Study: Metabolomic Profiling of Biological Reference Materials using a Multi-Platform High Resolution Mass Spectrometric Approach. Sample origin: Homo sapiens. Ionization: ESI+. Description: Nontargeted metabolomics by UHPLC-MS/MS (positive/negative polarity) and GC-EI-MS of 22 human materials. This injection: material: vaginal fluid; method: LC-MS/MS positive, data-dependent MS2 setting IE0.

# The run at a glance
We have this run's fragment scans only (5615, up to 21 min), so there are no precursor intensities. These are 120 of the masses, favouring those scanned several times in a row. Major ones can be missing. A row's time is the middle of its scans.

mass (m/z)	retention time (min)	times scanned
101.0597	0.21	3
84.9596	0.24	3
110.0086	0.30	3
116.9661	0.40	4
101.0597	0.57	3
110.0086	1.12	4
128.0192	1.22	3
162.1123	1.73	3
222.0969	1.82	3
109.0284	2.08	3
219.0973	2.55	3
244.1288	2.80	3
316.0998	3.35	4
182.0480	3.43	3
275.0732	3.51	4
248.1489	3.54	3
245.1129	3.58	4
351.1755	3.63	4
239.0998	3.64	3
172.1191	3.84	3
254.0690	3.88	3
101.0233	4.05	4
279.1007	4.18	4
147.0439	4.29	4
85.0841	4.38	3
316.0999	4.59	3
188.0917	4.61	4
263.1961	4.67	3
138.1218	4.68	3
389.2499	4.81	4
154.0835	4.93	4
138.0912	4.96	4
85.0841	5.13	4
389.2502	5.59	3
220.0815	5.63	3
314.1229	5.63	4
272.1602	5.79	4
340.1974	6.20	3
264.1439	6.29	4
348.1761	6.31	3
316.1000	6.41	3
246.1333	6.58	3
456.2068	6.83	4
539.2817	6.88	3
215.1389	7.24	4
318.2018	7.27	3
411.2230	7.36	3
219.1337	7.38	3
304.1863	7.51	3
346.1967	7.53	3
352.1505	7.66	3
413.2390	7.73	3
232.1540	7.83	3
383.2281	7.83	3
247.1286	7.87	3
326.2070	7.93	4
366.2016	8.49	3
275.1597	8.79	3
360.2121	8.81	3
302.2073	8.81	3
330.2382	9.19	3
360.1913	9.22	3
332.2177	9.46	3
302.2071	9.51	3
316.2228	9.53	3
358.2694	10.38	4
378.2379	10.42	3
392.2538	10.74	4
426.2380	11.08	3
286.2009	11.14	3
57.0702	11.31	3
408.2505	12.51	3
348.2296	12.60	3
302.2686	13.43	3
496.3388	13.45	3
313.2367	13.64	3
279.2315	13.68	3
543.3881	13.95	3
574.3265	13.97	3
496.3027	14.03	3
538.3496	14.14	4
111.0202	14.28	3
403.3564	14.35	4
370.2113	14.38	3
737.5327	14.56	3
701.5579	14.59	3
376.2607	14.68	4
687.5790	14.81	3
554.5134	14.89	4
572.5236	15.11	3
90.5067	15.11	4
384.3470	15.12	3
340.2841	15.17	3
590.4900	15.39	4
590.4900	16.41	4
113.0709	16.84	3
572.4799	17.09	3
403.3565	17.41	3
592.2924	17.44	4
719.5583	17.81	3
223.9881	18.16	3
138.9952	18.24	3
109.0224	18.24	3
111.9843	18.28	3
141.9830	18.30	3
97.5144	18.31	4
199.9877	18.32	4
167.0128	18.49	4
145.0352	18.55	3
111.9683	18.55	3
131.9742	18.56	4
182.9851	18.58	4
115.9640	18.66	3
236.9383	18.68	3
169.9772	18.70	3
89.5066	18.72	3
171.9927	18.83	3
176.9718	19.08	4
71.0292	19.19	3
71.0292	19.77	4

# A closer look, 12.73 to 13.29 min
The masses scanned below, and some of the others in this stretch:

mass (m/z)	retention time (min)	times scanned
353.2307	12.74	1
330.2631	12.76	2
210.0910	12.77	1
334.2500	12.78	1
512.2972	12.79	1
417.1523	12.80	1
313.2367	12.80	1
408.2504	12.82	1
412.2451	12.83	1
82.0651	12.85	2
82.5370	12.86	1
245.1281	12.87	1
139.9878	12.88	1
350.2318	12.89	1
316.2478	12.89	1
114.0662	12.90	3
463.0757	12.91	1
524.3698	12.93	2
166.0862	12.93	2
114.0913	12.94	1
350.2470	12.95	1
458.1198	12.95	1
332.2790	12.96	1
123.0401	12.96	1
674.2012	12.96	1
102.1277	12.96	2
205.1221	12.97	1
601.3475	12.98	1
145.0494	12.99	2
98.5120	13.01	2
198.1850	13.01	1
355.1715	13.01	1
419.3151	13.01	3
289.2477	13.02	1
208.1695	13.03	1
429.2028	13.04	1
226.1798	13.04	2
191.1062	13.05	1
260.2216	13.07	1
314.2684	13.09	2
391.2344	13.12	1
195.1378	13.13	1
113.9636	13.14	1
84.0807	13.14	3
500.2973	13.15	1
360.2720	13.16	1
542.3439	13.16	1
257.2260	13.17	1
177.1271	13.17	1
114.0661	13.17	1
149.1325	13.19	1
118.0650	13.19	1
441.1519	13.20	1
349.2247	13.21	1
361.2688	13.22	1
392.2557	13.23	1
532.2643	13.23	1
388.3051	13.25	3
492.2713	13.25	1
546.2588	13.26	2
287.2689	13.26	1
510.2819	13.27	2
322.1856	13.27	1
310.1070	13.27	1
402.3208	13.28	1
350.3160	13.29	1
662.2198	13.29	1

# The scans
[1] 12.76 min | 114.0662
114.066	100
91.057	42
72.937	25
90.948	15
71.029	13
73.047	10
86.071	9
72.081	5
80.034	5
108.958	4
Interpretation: Tentative composition C4H8N3O+. The call may need more than this one scan. Some main peaks are unassigned, so the spectrum may be mixed.

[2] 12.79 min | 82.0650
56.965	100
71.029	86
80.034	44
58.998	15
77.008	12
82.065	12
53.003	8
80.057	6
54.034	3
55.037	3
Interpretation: Ion formula C5H8N+; adduct and structure open. This ion alone may not settle the call. Some main peaks are unassigned, so the spectrum may be mixed.

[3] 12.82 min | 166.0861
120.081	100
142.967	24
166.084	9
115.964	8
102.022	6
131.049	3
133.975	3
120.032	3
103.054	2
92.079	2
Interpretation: Ion formula C9H12NO2+; adduct and structure open. This scan alone may not settle the call.
Fragment ions:
- 120.081: C8H10N+ (CH2O2 lost)
- 166.084: precursor

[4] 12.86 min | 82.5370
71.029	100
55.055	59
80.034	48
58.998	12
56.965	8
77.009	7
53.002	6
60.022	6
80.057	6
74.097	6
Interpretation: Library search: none. No formula scored well.

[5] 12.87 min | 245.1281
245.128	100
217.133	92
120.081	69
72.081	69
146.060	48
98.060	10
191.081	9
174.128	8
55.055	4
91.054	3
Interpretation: Ion formula C14H17N2O2+; adduct and structure open.
Fragment ions:
- 72.081: C4H10N+
- 98.060: C5H8NO+
- 120.081: C8H10N+
- 146.060: C9H8NO+ (C5H9NO lost)
- 174.128: C12H16N+ (C2HNO2 lost)
- 191.081: C10H11N2O2+ (C4H6 lost)
- 217.133: C13H17N2O+ (CO lost)
- 245.128: precursor

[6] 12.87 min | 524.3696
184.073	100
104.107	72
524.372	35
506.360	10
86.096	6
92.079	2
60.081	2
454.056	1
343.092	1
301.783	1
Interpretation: Fragments are those of a lysophosphatidylcholine. Mass fits LPC 18:0, C26H54NO7P, as [M+H]+.
Fragment ions:
- 86.096: C5H12N+
- 104.107: C5H14NO+
- 184.073: C5H15NO4P+
- 506.360: C26H53NO6P+ (H2O lost)
- 524.372: precursor

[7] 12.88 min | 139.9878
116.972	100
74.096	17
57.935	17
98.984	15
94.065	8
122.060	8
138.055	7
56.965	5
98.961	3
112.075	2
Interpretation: Reads as inorganic or metal-containing ion.

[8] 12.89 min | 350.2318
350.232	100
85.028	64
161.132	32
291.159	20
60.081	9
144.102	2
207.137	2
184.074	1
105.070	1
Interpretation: Ion formula C20H32NO4+; adduct and structure open. Class: Fatty Acyls.
Fragment ions:
- 60.081: C3H10N+
- 85.028: C4H5O2+
- 161.132: C12H17+
- 291.159: C17H23O4+ (C3H9N lost)
- 350.232: precursor

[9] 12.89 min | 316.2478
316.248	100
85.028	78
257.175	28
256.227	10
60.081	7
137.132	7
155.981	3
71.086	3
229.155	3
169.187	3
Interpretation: Level 3: CAR 10:0 | C17H33NO4 | [M+H]+.
Fragment ions:
- 60.081: C3H10N+
- 71.086: C5H11+
- 85.028: C4H5O2+
- 137.132: C10H17+
- 256.227: C15H30NO2+ (C2H4O2 lost)
- 257.175: C14H25O4+ (C3H9N lost)
- 316.248: precursor

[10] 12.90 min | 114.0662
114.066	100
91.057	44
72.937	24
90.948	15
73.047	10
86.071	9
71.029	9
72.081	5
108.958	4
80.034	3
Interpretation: Tentative composition C4H8N3O+. The call may need more than this one scan.

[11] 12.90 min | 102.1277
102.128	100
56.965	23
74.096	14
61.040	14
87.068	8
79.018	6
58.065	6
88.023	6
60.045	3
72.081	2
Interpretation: Tentative composition C6H16N+.

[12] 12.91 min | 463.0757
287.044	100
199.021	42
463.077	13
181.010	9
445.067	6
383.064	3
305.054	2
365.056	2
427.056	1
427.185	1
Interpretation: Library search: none. Tentative formulas, best first: C15H19N4O11S+ 0.19. Losses from the precursor: C6H8O6 to 287.044.

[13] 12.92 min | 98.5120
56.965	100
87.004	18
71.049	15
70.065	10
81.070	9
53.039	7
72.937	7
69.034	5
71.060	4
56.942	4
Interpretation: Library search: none. No formula scored well.

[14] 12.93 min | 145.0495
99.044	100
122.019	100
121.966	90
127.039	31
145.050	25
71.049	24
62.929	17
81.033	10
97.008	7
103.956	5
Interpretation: Ion formula C6H9O4+; adduct and structure open. Some main peaks are unassigned, so the spectrum may be mixed.

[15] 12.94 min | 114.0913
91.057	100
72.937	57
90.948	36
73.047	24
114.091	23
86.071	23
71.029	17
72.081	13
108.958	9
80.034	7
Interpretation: Ion formula C6H12NO+; adduct and structure open. This ion alone may not settle the call.

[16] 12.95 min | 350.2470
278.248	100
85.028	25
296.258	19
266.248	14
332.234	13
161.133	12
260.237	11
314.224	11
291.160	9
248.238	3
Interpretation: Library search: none. Tentative formulas, best first: C24H32NO+ 0.88. If right, neutral C24H31NO, [M+H]+. By mass alone: 161.133 C12H17+.

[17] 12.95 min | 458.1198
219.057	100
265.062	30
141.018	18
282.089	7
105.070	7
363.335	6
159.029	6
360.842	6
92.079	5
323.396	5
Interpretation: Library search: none. Tentative formulas, best first: C19H25NO10P+ 0.14. By mass alone: 159.029 C6H7O5+, 141.018 C6H5O4+, 105.070 C8H9+.

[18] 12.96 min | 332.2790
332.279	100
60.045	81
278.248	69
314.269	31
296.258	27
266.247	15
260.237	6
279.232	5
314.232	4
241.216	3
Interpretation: C18H38NO4+; most likely C18H37NO4 as [M+H]+. No structure assigned.
Candidates for C18H37NO4 [M+H]+, with the chance of each:
- OCC(O)CCCCCCCCCCC1CCC(O)C(CO)N1 (0.13)
- none of these (0.87)
Fragment ions:
- 60.045: C2H6NO+
- 260.237: C18H30N+
- 266.247: C17H32NO+
- 278.248: C18H32NO+ (3 H2O lost)
- 279.232: C18H31O2+ (2 H2O + NH3 lost)
- 296.258: C18H34NO2+ (2 H2O lost)
- 314.269: C18H36NO3+ (H2O lost)
- 332.279: precursor

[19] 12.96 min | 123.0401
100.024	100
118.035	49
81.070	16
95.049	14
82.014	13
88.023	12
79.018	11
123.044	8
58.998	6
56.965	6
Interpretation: Probably not a sample metabolite as such: magnesium adduct ion, MgC4H7N2O+.

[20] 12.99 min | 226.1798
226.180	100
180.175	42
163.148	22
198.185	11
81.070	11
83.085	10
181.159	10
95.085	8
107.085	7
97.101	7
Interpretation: Ion formula C13H24NO2+; adduct and structure open.
Fragment ions:
- 81.070: C6H9+
- 83.085: C6H11+
- 95.085: C7H11+
- 97.101: C7H13+
- 107.085: C8H11+
- 163.148: C12H19+ (CH5NO2 lost)
- 180.175: C12H22N+ (CH2O2 lost)
- 181.159: C12H21O+ (CH3NO lost)
- 198.185: C12H24NO+ (CO lost)
- 226.180: precursor

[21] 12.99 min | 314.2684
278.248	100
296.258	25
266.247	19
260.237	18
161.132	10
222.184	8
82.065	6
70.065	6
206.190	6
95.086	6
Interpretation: Ion formula C18H36NO3+; adduct and structure open.
Fragment ions:
- 70.065: C4H8N+
- 82.065: C5H8N+
- 95.086: C7H11+
- 161.132: C12H17+
- 260.237: C18H30N+ (3 H2O lost)
- 266.247: C17H32NO+ (CH4O2 lost)
- 278.248: C18H32NO+ (2 H2O lost)
- 296.258: C18H34NO2+ (H2O lost)

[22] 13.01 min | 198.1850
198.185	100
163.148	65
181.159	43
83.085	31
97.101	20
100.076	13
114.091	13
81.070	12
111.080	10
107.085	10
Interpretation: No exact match. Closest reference: 12-Hydroxy lauric acid, O=C(O)CCCCCCCCCCCO ([M+H-H2O]+ 199.1693), shifted by -0.9840 (+HN -O). That gives C12H24NO+. Probably O replaced by NH (such as acid to amide); the site is not known.
Fragment ions:
- 81.070: C6H9+
- 83.085: C6H11+
- 97.101: C7H13+
- 100.076: C5H10NO+ (C7H14 lost)
- 107.085: C8H11+
- 111.080: C7H11O+ (C5H13N lost)
- 114.091: C6H12NO+ (C6H12 lost)
- 163.148: C12H19+ (H2O + NH3 lost)
- 181.159: C12H21O+ (NH3 lost)
- 198.185: precursor

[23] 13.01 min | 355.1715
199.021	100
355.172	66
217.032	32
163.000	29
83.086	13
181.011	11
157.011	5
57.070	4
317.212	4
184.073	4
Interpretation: C16H28NaO7+; most likely C16H28O7 as [M+Na]+. No structure assigned. Class: Organooxygen compounds.
Candidates for C16H28O7 [M+Na]+, with the chance of each:
- CC1CCC(C(C)C)C(OC2OC(C(=O)O)C(O)C(O)C2O)C1 (0.42)
- none of these (0.58)
Fragment ions:
- 57.070: C4H9+
- 83.086: C6H11+
- 157.011: C4H6NaO5+
- 181.011: C6H6NaO5+
- 199.021: C6H8NaO6+
- 217.032: C6H10NaO7+
- 355.172: precursor

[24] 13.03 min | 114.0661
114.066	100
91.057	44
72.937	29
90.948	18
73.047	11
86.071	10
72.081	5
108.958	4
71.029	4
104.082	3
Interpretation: Tentative composition C4H8N3O+. The call may need more than this one scan.

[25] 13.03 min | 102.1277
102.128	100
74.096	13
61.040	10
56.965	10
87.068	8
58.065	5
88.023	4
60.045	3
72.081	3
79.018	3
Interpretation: [M+H]+ of C6H15N, probably Triethylamine, CCN(CC)CC.

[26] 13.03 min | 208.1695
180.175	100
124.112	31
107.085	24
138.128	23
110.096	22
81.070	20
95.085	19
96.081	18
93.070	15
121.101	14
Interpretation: Ion formula C13H22NO+; adduct and structure open.
Fragment ions:
- 81.070: C6H9+
- 93.070: C7H9+
- 95.085: C7H11+
- 96.081: C6H10N+
- 107.085: C8H11+
- 110.096: C7H12N+ (C6H10O lost)
- 121.101: C9H13+ (C4H9NO lost)
- 124.112: C8H14N+ (C5H8O lost)
- 138.128: C9H16N+ (C4H6O lost)
- 180.175: C12H22N+ (CO lost)

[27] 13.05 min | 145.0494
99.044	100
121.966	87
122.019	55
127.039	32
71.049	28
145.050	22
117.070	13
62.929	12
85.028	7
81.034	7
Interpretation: Ion formula C6H9O4+; adduct and structure open. Possibly formed in the source.

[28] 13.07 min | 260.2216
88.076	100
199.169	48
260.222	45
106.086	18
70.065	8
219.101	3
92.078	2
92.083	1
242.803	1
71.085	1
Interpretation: C14H30NO3+; most likely C14H29NO3 as [M+H]+. No structure assigned.
Fragment ions:
- 70.065: C4H8N+
- 88.076: C4H10NO+
- 106.086: C4H12NO2+
- 199.169: C12H23O2+ (C2H7NO lost)
- 260.222: precursor

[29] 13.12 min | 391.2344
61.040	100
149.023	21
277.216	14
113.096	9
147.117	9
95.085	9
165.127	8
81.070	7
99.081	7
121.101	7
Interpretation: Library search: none. Tentative formulas, best first: C20H31N4O4+ 0.11. By mass alone: 165.127 C11H17O+, 147.117 C11H15+, 121.101 C9H13+, 113.096 C7H13O+, 99.081 C6H11O+, 95.085 C7H11+, 81.070 C6H9+.

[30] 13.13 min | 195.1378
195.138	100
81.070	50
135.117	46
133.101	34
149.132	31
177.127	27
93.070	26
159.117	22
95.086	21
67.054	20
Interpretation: Ion formula C12H19O2+; adduct and structure open.
Fragment ions:
- 67.054: C5H7+
- 81.070: C6H9+
- 93.070: C7H9+
- 95.086: C7H11+
- 133.101: C10H13+ (C2H6O2 lost)
- 135.117: C10H15+ (C2H4O2 lost)
- 149.132: C11H17+ (CH2O2 lost)
- 159.117: C12H15+ (2 H2O lost)
- 177.127: C12H17O+ (H2O lost)
- 195.138: precursor

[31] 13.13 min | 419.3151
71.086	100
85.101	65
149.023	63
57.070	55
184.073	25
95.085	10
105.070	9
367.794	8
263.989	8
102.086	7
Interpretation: C26H43O4+; most likely C26H42O4 as [M+H]+. No structure assigned.
Fragment ions:
- 57.070: C4H9+
- 71.086: C5H11+
- 85.101: C6H13+
- 95.085: C7H11+
- 105.070: C8H9+
- 149.023: C8H5O3+

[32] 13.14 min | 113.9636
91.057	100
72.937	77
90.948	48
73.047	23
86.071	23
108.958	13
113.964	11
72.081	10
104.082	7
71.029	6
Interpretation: Probably not a sample metabolite as such: iron adduct ion, FeC2H4NO+. This scan alone may not settle the call.

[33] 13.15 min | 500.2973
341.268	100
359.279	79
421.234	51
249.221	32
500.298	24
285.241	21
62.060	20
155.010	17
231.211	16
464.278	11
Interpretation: Tentative composition C22H47NO9P+.
Fragment ions:
- 155.010: C3H8O5P+
- 231.211: C17H27+
- 249.221: C17H29O+
- 341.268: C20H37O4+
- 359.279: C20H39O5+
- 421.234: C20H38O7P+
- 464.278: C22H43NO7P+ (2 H2O lost)
- 500.298: precursor

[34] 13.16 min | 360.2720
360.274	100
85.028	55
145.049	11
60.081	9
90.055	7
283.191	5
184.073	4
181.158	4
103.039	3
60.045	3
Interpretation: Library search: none. No formula scored well. By mass alone: 145.049 C6H9O4+, 103.039 C4H7O3+, 90.055 C3H8NO2+, 85.028 C4H5O2+, 60.081 C3H10N+. Possible markers: 85.028 (the acylcarnitine marker).

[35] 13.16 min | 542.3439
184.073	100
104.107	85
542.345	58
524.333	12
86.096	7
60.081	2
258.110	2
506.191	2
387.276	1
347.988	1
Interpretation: A weak lead: LPC 17:0;O2, C25H52NO9P, [M+H]+.
Fragment ions:
- 86.096: C5H12N+
- 104.107: C5H14NO+
- 184.073: C5H15NO4P+
- 524.333: C25H51NO8P+ (H2O lost)
- 542.345: precursor

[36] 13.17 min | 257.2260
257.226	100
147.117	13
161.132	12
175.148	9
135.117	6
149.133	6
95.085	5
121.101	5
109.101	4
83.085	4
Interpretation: Ion formula C19H29+; adduct and structure open. Class: Steroids and steroid derivatives.
Candidates, with the chance of each:
- Androstane-3,17-diol, CC12CCC3C(CCC4CC(O)CCC43C)C1CCC2O as [M+H-2H2O]+ (0.14)
- CC12CCCC1C1CC=C3CC(O)CCC3(C)C1CC2 as [M+H-H2O]+ (0.09)
- CC12CCCC=C1CCC1C2CCC2(C)C(O)CCC12 as [M+H-H2O]+ (0.09)
- none of these (0.68)
Fragment ions:
- 83.085: C6H11+
- 95.085: C7H11+
- 109.101: C8H13+
- 121.101: C9H13+
- 135.117: C10H15+
- 147.117: C11H15+
- 149.133: C11H17+
- 161.132: C12H17+ (C7H12 lost)
- 175.148: C13H19+ (C6H10 lost)
- 257.226: precursor

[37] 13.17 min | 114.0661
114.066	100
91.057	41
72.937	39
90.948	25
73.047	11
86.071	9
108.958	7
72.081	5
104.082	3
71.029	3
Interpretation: Tentative composition C4H8N3O+. The call may need more than this one scan. Some main peaks are unassigned, so the spectrum may be mixed.

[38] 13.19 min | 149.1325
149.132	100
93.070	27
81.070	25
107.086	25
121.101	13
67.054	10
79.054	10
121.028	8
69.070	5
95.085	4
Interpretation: Ion formula C11H17+; adduct and structure open.
Fragment ions:
- 67.054: C5H7+ (C6H10 lost)
- 69.070: C5H9+ (C6H8 lost)
- 79.054: C6H7+ (C5H10 lost)
- 81.070: C6H9+ (C5H8 lost)
- 93.070: C7H9+ (C4H8 lost)
- 95.085: C7H11+ (C4H6 lost)
- 107.086: C8H11+ (C3H6 lost)
- 121.101: C9H13+ (C2H4 lost)
- 149.132: precursor

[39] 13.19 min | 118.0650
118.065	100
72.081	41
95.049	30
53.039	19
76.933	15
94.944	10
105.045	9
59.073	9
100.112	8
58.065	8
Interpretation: Ion formula C8H8N+; adduct and structure open.

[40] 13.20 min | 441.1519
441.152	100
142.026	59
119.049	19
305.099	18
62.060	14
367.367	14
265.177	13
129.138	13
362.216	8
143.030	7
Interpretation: Tentative composition C22H26NaO8+.
Fragment ions:
- 119.049: C8H7O+
- 142.026: C6H6O4+•
- 305.099: C14H18NaO6+
- 441.152: precursor

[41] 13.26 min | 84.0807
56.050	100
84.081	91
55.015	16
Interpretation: C5H10N+; most likely C5H9N as [M+H]+. No structure assigned. This scan alone may not settle the call.
Candidates for C5H9N [M+H]+, with the chance of each:
- Pentanenitrile, CCCCC#N (0.31)
- 2-Methylbutyronitrile, CCC(C)C#N (0.06)
- 1-methyl-1-azaspiro[2.2]pentane, CN1CC12CC2 (0.04)
- none of these (0.59)
Fragment ions:
- 56.050: C3H6N+ (C2H4 lost)
- 84.081: precursor

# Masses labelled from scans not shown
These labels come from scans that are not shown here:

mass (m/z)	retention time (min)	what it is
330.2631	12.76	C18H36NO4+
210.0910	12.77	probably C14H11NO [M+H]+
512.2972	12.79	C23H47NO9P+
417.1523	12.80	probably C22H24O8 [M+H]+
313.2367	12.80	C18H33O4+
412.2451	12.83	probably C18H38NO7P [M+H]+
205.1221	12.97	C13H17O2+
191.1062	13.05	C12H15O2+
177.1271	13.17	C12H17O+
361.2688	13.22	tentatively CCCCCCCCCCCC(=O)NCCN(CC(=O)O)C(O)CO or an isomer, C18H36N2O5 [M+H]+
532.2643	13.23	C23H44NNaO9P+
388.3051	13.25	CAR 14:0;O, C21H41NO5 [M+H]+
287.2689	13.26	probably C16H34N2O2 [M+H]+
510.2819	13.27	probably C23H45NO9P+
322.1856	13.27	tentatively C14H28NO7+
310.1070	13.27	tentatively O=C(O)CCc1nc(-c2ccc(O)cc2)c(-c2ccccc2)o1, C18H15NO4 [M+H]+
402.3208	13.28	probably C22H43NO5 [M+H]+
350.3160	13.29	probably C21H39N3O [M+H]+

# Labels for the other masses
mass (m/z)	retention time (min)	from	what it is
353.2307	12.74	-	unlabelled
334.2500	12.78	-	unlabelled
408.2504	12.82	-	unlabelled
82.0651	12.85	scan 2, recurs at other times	probably C5H8N+ (the spectrum may be mixed) (perhaps background, or a peak's tail)
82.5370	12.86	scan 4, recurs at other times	unlabelled (perhaps background, or a peak's tail)
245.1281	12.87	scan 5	C14H17N2O2+
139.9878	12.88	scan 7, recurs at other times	probably an inorganic or metal-containing ion (perhaps background, or a peak's tail)
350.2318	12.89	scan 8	C20H32NO4+
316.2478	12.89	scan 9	CAR 10:0, C17H33NO4 [M+H]+
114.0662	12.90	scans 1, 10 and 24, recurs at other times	tentatively C4H8N3O+ (the spectrum may be mixed) (perhaps background, or a peak's tail)
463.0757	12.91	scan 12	unlabelled
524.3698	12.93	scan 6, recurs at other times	LPC 18:0, C26H54NO7P [M+H]+ (perhaps background, or a peak's tail)
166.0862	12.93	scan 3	probably C9H12NO2+
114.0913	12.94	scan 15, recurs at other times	probably C6H12NO+ (perhaps background, or a peak's tail)
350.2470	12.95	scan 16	unlabelled
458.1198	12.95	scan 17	unlabelled
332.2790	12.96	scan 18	probably C18H37NO4 [M+H]+
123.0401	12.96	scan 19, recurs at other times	probably a magnesium adduct ion (perhaps background, or a peak's tail)
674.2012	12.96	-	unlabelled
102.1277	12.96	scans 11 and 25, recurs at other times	likely Triethylamine, C6H15N [M+H]+, usually a lab contaminant (perhaps background, or a peak's tail)
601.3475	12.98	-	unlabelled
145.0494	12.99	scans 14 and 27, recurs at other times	probably C6H9O4+ (the spectrum may be mixed) (perhaps background, or a peak's tail)
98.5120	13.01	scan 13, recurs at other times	unlabelled (perhaps background, or a peak's tail)
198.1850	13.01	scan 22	C12H24NO+
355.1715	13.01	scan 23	probably C16H28O7 [M+Na]+
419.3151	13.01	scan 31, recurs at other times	probably C26H42O4 [M+H]+ (perhaps background, or a peak's tail)
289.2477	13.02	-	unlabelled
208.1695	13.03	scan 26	C13H22NO+
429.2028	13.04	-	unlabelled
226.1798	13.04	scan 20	C13H24NO2+
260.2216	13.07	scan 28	probably C14H29NO3 [M+H]+
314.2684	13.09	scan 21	C18H36NO3+
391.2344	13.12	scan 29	unlabelled
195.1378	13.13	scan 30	C12H19O2+
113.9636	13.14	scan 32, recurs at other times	probably an iron adduct ion (perhaps background, or a peak's tail)
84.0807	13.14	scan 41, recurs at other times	probably C5H9N [M+H]+ (perhaps background, or a peak's tail)
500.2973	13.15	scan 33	tentatively C22H47NO9P+
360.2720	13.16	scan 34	unlabelled
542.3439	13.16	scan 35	tentatively LPC 17:0;O2, C25H52NO9P [M+H]+
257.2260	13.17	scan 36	C19H29+
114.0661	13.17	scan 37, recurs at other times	tentatively C4H8N3O+ (the spectrum may be mixed) (perhaps background, or a peak's tail)
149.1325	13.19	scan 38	C11H17+
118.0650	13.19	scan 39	probably C8H8N+
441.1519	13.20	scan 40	tentatively C22H26NaO8+
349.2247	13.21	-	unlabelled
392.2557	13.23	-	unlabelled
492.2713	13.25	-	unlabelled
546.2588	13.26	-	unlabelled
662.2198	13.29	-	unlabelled